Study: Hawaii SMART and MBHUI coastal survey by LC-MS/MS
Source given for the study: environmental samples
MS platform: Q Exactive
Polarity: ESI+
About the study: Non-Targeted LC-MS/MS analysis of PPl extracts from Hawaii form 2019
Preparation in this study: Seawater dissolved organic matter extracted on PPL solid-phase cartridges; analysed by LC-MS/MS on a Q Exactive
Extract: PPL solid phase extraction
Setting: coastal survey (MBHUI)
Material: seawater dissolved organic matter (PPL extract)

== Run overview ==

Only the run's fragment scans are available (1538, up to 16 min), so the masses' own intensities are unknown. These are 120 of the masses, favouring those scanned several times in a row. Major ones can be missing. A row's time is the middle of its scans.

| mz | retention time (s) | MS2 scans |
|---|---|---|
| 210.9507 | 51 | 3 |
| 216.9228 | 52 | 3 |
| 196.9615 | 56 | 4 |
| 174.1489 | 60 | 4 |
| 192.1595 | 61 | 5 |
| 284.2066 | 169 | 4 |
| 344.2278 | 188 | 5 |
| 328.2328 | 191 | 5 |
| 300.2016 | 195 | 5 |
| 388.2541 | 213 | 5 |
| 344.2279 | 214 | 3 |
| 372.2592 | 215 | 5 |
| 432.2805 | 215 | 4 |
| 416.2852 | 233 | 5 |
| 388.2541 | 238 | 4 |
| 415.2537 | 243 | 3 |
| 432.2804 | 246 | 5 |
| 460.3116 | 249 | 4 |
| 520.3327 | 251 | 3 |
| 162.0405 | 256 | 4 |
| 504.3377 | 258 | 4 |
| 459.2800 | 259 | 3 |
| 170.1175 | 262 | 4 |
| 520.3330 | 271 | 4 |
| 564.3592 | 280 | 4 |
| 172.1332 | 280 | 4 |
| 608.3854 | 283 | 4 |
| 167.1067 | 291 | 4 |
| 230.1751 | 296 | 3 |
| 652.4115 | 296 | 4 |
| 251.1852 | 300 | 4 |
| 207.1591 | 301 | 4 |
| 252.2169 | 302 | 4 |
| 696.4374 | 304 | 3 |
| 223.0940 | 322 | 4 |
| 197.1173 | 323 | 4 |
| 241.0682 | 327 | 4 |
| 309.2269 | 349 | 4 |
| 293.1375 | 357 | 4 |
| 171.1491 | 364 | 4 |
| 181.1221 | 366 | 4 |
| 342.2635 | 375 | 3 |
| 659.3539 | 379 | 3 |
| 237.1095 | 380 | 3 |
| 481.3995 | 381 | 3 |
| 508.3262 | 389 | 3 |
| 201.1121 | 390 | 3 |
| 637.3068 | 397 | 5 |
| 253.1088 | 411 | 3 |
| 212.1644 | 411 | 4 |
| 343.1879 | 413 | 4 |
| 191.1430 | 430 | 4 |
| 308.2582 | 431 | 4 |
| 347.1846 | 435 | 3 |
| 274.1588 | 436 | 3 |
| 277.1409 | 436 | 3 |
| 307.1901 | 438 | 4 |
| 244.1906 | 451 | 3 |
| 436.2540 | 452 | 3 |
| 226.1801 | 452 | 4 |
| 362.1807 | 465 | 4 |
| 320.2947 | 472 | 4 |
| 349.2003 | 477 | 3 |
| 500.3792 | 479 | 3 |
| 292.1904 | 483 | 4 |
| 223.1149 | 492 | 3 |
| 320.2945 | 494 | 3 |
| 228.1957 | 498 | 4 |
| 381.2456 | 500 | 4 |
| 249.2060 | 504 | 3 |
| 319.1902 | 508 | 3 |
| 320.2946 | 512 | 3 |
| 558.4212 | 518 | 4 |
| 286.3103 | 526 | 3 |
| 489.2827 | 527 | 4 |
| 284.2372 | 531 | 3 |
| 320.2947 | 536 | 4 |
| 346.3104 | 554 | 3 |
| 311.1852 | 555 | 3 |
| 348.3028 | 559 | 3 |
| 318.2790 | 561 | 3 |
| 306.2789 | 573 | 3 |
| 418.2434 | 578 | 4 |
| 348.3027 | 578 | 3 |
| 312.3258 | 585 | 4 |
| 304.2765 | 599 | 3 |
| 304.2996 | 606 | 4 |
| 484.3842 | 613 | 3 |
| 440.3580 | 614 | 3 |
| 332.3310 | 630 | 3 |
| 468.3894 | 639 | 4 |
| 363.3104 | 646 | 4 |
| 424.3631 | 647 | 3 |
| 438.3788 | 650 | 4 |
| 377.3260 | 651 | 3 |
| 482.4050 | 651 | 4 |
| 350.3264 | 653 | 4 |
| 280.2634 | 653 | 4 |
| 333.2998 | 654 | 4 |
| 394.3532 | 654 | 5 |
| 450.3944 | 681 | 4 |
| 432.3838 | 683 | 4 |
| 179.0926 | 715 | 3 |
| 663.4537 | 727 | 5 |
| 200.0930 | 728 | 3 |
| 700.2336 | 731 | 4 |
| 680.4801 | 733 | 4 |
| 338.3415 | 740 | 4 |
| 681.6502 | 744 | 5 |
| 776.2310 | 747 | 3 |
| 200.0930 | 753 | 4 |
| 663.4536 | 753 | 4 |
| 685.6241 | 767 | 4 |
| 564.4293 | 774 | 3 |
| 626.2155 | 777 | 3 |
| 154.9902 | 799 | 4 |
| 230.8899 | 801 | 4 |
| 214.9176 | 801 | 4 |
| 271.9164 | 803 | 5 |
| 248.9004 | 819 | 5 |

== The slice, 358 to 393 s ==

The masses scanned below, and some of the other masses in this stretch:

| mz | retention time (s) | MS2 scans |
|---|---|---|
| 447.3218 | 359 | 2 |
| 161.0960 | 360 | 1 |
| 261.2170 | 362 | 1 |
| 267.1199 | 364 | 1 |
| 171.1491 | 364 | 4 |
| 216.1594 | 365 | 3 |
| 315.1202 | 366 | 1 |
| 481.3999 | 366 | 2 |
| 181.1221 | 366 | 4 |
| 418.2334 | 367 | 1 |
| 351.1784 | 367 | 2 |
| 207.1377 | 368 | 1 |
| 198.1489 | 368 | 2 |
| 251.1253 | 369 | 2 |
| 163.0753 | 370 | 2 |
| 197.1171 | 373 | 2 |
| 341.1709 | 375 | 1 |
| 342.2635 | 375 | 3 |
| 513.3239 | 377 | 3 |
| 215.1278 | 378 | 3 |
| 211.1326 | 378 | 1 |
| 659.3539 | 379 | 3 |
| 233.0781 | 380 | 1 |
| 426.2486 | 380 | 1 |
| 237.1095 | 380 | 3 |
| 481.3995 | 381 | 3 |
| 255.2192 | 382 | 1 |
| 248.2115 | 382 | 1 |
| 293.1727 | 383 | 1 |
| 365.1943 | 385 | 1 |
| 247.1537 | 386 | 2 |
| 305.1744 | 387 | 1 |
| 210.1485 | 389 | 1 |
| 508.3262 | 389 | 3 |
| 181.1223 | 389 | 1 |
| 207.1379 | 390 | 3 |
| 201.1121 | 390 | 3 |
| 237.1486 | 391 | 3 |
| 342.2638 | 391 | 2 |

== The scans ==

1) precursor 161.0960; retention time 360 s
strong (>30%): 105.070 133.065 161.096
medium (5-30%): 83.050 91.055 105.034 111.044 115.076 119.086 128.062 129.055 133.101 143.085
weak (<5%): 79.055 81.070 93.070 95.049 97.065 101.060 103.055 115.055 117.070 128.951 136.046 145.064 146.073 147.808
Ion formula C11H13O+; adduct and structure open. A better scan would help confirm this.
Peak formulas, by exact mass:
- m/z 79.055 C6H7+
- m/z 83.050 C5H7O+
- m/z 91.055 C7H7+
- m/z 105.034 C7H5O+
- m/z 105.070 C8H9+
- m/z 115.055 C9H7+
- m/z 117.070 C9H9+
- m/z 119.086 C9H11+
- m/z 133.065 C9H9O+
- m/z 133.101 C10H13+
- m/z 143.085 C11H11+
- m/z 161.096 C11H13O+ precursor

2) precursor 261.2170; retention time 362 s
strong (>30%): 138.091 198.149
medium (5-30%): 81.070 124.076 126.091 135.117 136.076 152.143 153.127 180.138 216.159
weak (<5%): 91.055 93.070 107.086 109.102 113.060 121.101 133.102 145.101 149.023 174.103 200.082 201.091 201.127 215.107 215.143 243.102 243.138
Candidate ion formulas, none certain: C13H29N2O3+, score 0.51. If C13H29N2O3+: peaks explained: 216.159 C11H22NO3+, 198.149 C11H20NO2+, 180.138 C11H18NO+, 153.127 C10H17O+, 152.143 C10H18N+, 138.091 C8H12NO+, 136.076 C8H10NO+, 135.117 C10H15+, 126.091 C7H12NO+, 124.076 C7H10NO+, 113.060 C6H9O2+, 81.070 C6H9+.

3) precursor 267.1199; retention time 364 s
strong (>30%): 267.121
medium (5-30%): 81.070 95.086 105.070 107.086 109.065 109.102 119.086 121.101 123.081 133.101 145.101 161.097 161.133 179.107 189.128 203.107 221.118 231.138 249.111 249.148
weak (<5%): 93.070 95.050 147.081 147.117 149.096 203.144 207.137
Precursor loses H2O to 249.111. Low-mass fragments fit 123.081 C8H11O+, 121.101 C9H13+, 109.102 C8H13+, 109.065 C7H9O+, 107.086 C8H11+, 105.070 C8H9+, 95.086 C7H11+, 95.050 C6H7O+, 93.070 C7H9+, 81.070 C6H9+.

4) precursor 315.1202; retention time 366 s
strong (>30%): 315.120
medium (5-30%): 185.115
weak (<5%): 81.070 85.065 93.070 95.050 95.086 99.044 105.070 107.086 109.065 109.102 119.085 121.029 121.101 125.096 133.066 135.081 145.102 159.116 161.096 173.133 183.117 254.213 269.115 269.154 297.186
Best ion formula, uncertain: C16H20NaO5+.
Peak formulas, by exact mass:
- m/z 81.070 C6H9+
- m/z 85.065 C5H9O+
- m/z 93.070 C7H9+
- m/z 95.050 C6H7O+
- m/z 95.086 C7H11+
- m/z 99.044 C5H7O2+
- m/z 105.070 C8H9+
- m/z 107.086 C8H11+
- m/z 109.065 C7H9O+
- m/z 109.102 C8H13+
- m/z 119.085 C9H11+
- m/z 121.029 C7H5O2+
- m/z 121.101 C9H13+
- m/z 125.096 C8H13O+
- m/z 133.066 C9H9O+
- m/z 135.081 C9H11O+
- m/z 145.102 C11H13+
- m/z 159.116 C12H15+
- m/z 161.096 C11H13O+
- m/z 173.133 C13H17+
- m/z 183.117 C14H15+
- m/z 269.115 C15H18NaO3+
- m/z 315.120 C16H20NaO5+ precursor

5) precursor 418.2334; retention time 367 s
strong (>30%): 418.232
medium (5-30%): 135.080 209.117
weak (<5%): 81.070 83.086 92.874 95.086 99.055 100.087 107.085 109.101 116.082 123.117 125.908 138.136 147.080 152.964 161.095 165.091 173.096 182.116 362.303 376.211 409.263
Low-mass fragments fit 135.080 C9H11O+, 116.082 C4H10N3O+, 109.101 C8H13+, 100.087 C4H10N3+, 99.055 C4H7N2O+, 95.086 C7H11+, 83.086 C6H11+, 81.070 C6H9+.

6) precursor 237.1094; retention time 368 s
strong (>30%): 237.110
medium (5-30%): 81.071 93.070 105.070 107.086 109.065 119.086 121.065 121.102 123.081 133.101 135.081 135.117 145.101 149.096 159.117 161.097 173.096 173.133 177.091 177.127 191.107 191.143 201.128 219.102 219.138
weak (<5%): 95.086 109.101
Best ion formula, uncertain: C11H18NaO4+.
Peak formulas, by exact mass:
- m/z 81.071 C6H9+
- m/z 93.070 C7H9+
- m/z 95.086 C7H11+
- m/z 105.070 C8H9+
- m/z 107.086 C8H11+
- m/z 109.065 C7H9O+
- m/z 109.101 C8H13+
- m/z 119.086 C9H11+
- m/z 121.065 C8H9O+
- m/z 121.102 C9H13+
- m/z 123.081 C8H11O+
- m/z 133.101 C10H13+
- m/z 135.081 C9H11O+
- m/z 135.117 C10H15+
- m/z 145.101 C11H13+
- m/z 149.096 C10H13O+
- m/z 161.097 C11H13O+
- m/z 177.091 C11H13O2+
- m/z 237.110 C11H18NaO4+ precursor

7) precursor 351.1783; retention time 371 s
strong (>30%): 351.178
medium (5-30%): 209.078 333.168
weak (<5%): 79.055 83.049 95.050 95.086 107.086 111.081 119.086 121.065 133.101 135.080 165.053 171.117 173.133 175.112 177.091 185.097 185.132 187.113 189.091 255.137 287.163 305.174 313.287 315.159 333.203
Best ion formula, uncertain: C17H28NaO6+. A better scan would help confirm this.
Peak formulas, by exact mass:
- m/z 79.055 C6H7+
- m/z 83.049 C5H7O+
- m/z 95.050 C6H7O+
- m/z 95.086 C7H11+
- m/z 107.086 C8H11+
- m/z 111.081 C7H11O+
- m/z 119.086 C9H11+
- m/z 121.065 C8H9O+
- m/z 133.101 C10H13+
- m/z 135.080 C9H11O+
- m/z 165.053 C7H10NaO3+
- m/z 171.117 C13H15+
- m/z 173.133 C13H17+
- m/z 175.112 C12H15O+
- m/z 177.091 C11H13O2+
- m/z 185.097 C13H13O+
- m/z 185.132 C14H17+
- m/z 187.113 C13H15O+
- m/z 189.091 C12H13O2+
- m/z 209.078 C9H14NaO4+
- m/z 287.163 C16H24NaO3+
- m/z 333.168 C17H26NaO5+
- m/z 351.178 C17H28NaO6+ precursor

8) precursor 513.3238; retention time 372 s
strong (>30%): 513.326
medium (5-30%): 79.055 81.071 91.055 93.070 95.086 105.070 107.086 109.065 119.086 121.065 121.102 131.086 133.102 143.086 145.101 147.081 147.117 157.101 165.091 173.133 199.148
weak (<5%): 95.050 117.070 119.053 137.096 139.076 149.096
Candidate ion formulas, none certain: C28H49O6S+, score 0.80. If right, neutral C28H48O6S, [M+H]+. If C28H49O6S+: assigned product ions: 199.148 C15H19+, 173.133 C13H17+, 165.091 C10H13O2+, 157.101 C12H13+, 149.096 C10H13O+, 147.117 C11H15+, 147.081 C10H11O+, 145.101 C11H13+, 143.086 C11H11+, 139.076 C8H11O2+, 137.096 C9H13O+, 133.102 C10H13+, 131.086 C10H11+, 121.102 C9H13+, 121.065 C8H9O+, 119.086 C9H11+, 119.053 C5H11OS+, 117.070 C9H9+, 109.065 C7H9O+, 107.086 C8H11+, 105.070 C8H9+, 95.086 C7H11+, 95.050 C6H7O+, 93.070 C7H9+, 91.055 C7H7+, 81.071 C6H9+, 79.055 C6H7+.

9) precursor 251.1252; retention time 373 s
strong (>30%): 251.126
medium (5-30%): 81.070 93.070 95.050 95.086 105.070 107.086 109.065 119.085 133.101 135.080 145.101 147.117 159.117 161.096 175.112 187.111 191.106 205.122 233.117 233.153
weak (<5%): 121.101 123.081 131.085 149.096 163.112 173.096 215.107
Ion C12H20NaO4+, likely [M+Na]+ of C12H20O4; structure open.
Peak formulas, by exact mass:
- m/z 81.070 C6H9+
- m/z 93.070 C7H9+
- m/z 95.050 C6H7O+
- m/z 95.086 C7H11+
- m/z 105.070 C8H9+
- m/z 107.086 C8H11+
- m/z 109.065 C7H9O+
- m/z 119.085 C9H11+
- m/z 121.101 C9H13+
- m/z 123.081 C8H11O+
- m/z 131.085 C10H11+
- m/z 133.101 C10H13+
- m/z 135.080 C9H11O+
- m/z 145.101 C11H13+
- m/z 147.117 C11H15+
- m/z 149.096 C10H13O+
- m/z 159.117 C12H15+
- m/z 161.096 C11H13O+
- m/z 163.112 C11H15O+
- m/z 173.096 C12H13O+
- m/z 175.112 C12H15O+
- m/z 251.126 C12H20NaO4+ precursor

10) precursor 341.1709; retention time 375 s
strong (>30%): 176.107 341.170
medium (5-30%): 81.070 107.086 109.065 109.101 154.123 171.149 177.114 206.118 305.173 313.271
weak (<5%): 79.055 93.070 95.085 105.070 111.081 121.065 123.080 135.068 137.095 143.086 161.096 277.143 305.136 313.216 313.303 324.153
Low-mass fragments fit 143.086 C11H11+, 111.081 C7H11O+, 109.101 C8H13+, 109.065 C7H9O+, 107.086 C8H11+, 105.070 C8H9+, 95.085 C7H11+, 93.070 C7H9+, 81.070 C6H9+, 79.055 C6H7+. Candidate ion formulas, none certain: C16H25N2O6+, score 0.26.

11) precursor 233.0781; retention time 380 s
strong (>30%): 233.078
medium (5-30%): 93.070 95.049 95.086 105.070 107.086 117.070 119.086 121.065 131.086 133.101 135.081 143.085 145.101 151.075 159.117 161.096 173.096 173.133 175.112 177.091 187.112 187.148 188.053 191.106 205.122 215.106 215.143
Ion C11H14NaO4+, likely [M+Na]+ of C11H14O4; structure open.

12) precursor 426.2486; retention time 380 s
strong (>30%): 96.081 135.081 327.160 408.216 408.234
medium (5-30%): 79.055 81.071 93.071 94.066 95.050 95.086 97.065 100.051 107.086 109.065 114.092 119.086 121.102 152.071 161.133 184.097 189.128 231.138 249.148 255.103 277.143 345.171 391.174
Best ion formula, uncertain: C22H36NO7+.
Peak formulas, by exact mass:
- m/z 79.055 C6H7+
- m/z 81.071 C6H9+
- m/z 93.071 C7H9+
- m/z 95.050 C6H7O+
- m/z 95.086 C7H11+
- m/z 97.065 C6H9O+
- m/z 107.086 C8H11+
- m/z 109.065 C7H9O+
- m/z 119.086 C9H11+
- m/z 121.102 C9H13+
- m/z 135.081 C9H11O+
- m/z 152.071 C8H10NO2+
- m/z 161.133 C12H17+
- m/z 184.097 C9H14NO3+
- m/z 189.128 C13H17O+
- m/z 231.138 C15H19O2+
- m/z 327.160 C20H23O4+
- m/z 345.171 C20H25O5+
- m/z 408.216 C22H32O7+•

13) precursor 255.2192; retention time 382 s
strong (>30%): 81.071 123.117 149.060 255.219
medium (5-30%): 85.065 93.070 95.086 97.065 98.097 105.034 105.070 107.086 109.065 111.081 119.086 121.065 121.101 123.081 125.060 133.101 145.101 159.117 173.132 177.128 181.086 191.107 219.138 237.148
Low-mass fragments fit 98.097 C6H12N+.

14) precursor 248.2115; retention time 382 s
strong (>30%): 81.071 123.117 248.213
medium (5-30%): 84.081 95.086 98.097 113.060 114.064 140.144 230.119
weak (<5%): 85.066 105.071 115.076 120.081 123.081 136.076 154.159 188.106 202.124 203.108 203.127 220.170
Best ion formula, uncertain: C15H26N3+.
Peak formulas, by exact mass:
- m/z 81.071 C6H9+
- m/z 84.081 C5H10N+
- m/z 95.086 C7H11+
- m/z 98.097 C6H12N+
- m/z 123.117 C9H15+
- m/z 140.144 C9H18N+
- m/z 154.159 C10H20N+
- m/z 248.213 C15H26N3+ precursor

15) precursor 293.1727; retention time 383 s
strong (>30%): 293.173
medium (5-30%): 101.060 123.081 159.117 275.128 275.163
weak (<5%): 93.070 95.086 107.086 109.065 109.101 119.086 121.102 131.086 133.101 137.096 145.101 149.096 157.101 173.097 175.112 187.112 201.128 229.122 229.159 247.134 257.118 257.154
Ion C15H26NaO4+, likely [M+Na]+ of C15H26O4; structure open.
Peak formulas, by exact mass:
- m/z 93.070 C7H9+
- m/z 95.086 C7H11+
- m/z 101.060 C5H9O2+
- m/z 107.086 C8H11+
- m/z 109.065 C7H9O+
- m/z 109.101 C8H13+
- m/z 119.086 C9H11+
- m/z 121.102 C9H13+
- m/z 123.081 C8H11O+
- m/z 131.086 C10H11+
- m/z 133.101 C10H13+
- m/z 137.096 C9H13O+
- m/z 145.101 C11H13+
- m/z 149.096 C10H13O+
- m/z 157.101 C12H13+
- m/z 159.117 C12H15+
- m/z 173.097 C12H13O+
- m/z 175.112 C12H15O+
- m/z 187.112 C13H15O+
- m/z 201.128 C14H17O+
- m/z 275.163 C15H24NaO3+
- m/z 293.173 C15H26NaO4+ precursor

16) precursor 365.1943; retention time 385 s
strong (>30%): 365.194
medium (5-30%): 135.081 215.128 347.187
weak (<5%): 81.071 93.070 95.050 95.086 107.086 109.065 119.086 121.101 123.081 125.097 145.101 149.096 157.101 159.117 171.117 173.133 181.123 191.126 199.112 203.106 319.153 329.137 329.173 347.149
Precursor loses 2 H2O to 329.173, C2H6O to 319.153. Low-mass fragments fit 173.133 C13H17+, 171.117 C13H15+, 159.117 C12H15+, 149.096 C10H13O+, 145.101 C11H13+, 135.081 C9H11O+, 125.097 C8H13O+, 123.081 C8H11O+, 121.101 C9H13+, 119.086 C9H11+, 109.065 C7H9O+, 107.086 C8H11+, 95.086 C7H11+, 95.050 C6H7O+, 93.070 C7H9+, 81.071 C6H9+. Candidate ion formulas, none certain: C18H30NaO6+, score 0.19.

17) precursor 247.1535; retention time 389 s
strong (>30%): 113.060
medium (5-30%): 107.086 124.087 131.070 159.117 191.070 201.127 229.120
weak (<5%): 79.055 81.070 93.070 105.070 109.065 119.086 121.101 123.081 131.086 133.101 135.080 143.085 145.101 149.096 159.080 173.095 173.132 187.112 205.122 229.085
Ion C12H23O5+, likely [M+H]+ of C12H22O5; structure open.
Peak formulas, by exact mass:
- m/z 107.086 C8H11+
- m/z 113.060 C6H9O2+
- m/z 119.086 C9H11+
- m/z 131.070 C6H11O3+
- m/z 131.086 C10H11+

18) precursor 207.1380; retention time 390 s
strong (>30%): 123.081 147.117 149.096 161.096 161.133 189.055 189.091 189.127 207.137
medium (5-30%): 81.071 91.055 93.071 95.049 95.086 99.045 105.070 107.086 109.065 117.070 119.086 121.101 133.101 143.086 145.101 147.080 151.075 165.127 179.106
Ion formula C13H19O2+; adduct and structure open.
Peak formulas, by exact mass:
- m/z 81.071 C6H9+
- m/z 91.055 C7H7+
- m/z 93.071 C7H9+
- m/z 95.049 C6H7O+
- m/z 95.086 C7H11+
- m/z 99.045 C5H7O2+
- m/z 105.070 C8H9+
- m/z 107.086 C8H11+
- m/z 109.065 C7H9O+
- m/z 117.070 C9H9+
- m/z 119.086 C9H11+
- m/z 121.101 C9H13+
- m/z 123.081 C8H11O+
- m/z 133.101 C10H13+
- m/z 143.086 C11H11+
- m/z 145.101 C11H13+
- m/z 147.080 C10H11O+
- m/z 147.117 C11H15+
- m/z 149.096 C10H13O+
- m/z 151.075 C9H11O2+
- m/z 161.096 C11H13O+
- m/z 161.133 C12H17+
- m/z 165.127 C11H17O+
- m/z 189.127 C13H17O+
- m/z 207.137 C13H19O2+ precursor

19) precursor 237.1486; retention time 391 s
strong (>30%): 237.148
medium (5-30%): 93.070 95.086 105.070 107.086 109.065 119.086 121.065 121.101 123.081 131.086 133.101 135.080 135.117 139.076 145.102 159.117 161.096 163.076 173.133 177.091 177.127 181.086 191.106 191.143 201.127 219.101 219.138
Ion C14H21O3+, likely [M+H]+ of C14H20O3; structure open.
Peak formulas, by exact mass:
- m/z 93.070 C7H9+
- m/z 95.086 C7H11+
- m/z 105.070 C8H9+
- m/z 107.086 C8H11+
- m/z 109.065 C7H9O+
- m/z 119.086 C9H11+
- m/z 121.065 C8H9O+
- m/z 121.101 C9H13+
- m/z 123.081 C8H11O+
- m/z 131.086 C10H11+
- m/z 133.101 C10H13+
- m/z 135.080 C9H11O+
- m/z 135.117 C10H15+
- m/z 139.076 C8H11O2+
- m/z 145.102 C11H13+
- m/z 159.117 C12H15+
- m/z 161.096 C11H13O+
- m/z 163.076 C10H11O2+
- m/z 173.133 C13H17+
- m/z 177.091 C11H13O2+
- m/z 177.127 C12H17O+
- m/z 181.086 C10H13O3+
- m/z 191.106 C12H15O2+
- m/z 191.143 C13H19O+
- m/z 237.148 C14H21O3+ precursor

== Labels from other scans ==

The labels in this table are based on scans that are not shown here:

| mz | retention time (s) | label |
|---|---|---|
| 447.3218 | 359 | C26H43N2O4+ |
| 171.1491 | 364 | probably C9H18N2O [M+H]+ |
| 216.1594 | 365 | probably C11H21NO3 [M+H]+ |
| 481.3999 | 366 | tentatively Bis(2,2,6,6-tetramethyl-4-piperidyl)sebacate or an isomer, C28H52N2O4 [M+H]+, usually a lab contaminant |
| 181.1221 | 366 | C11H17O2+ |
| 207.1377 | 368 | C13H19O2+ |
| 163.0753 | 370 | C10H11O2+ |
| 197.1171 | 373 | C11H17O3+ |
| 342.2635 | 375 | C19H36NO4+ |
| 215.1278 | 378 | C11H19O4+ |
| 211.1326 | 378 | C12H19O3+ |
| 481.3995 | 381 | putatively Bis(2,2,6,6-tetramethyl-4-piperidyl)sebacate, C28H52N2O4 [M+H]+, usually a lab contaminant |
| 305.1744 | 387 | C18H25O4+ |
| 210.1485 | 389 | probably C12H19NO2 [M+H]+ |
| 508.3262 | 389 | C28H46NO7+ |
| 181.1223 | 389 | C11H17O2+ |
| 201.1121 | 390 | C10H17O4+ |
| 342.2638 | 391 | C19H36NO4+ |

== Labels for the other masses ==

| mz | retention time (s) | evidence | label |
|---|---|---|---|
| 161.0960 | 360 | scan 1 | probably C11H13O+ |
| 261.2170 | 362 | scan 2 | unknown |
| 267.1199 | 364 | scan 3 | unknown |
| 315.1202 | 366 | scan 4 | tentatively C16H20NaO5+ |
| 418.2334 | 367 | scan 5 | unknown |
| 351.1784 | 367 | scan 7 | tentatively C17H28NaO6+ |
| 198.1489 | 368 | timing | probably [M+H-H2O]+ of the molecule that gives 216.1594 (C11H21NO3) |
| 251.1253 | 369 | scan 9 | probably C12H20O4 [M+Na]+ |
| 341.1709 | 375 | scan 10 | unknown |
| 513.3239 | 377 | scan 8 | unknown |
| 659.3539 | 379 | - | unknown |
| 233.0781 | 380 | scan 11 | probably C11H14O4 [M+Na]+ |
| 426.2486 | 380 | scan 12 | tentatively C22H36NO7+ |
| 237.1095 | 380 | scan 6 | tentatively C11H18NaO4+ |
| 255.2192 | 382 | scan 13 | unknown |
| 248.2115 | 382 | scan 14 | tentatively C15H26N3+ |
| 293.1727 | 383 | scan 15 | probably C15H26O4 [M+Na]+ |
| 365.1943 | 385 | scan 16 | unknown |
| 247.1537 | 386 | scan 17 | probably C12H22O5 [M+H]+ |
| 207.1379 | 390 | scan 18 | C13H19O2+ |
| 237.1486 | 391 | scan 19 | probably C14H20O3 [M+H]+ |

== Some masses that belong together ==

- At 365 s, 2 masses probably come from one molecule, C11H21NO3: 216.1594 [M+H]+ and 198.1489 [M+H-H2O]+.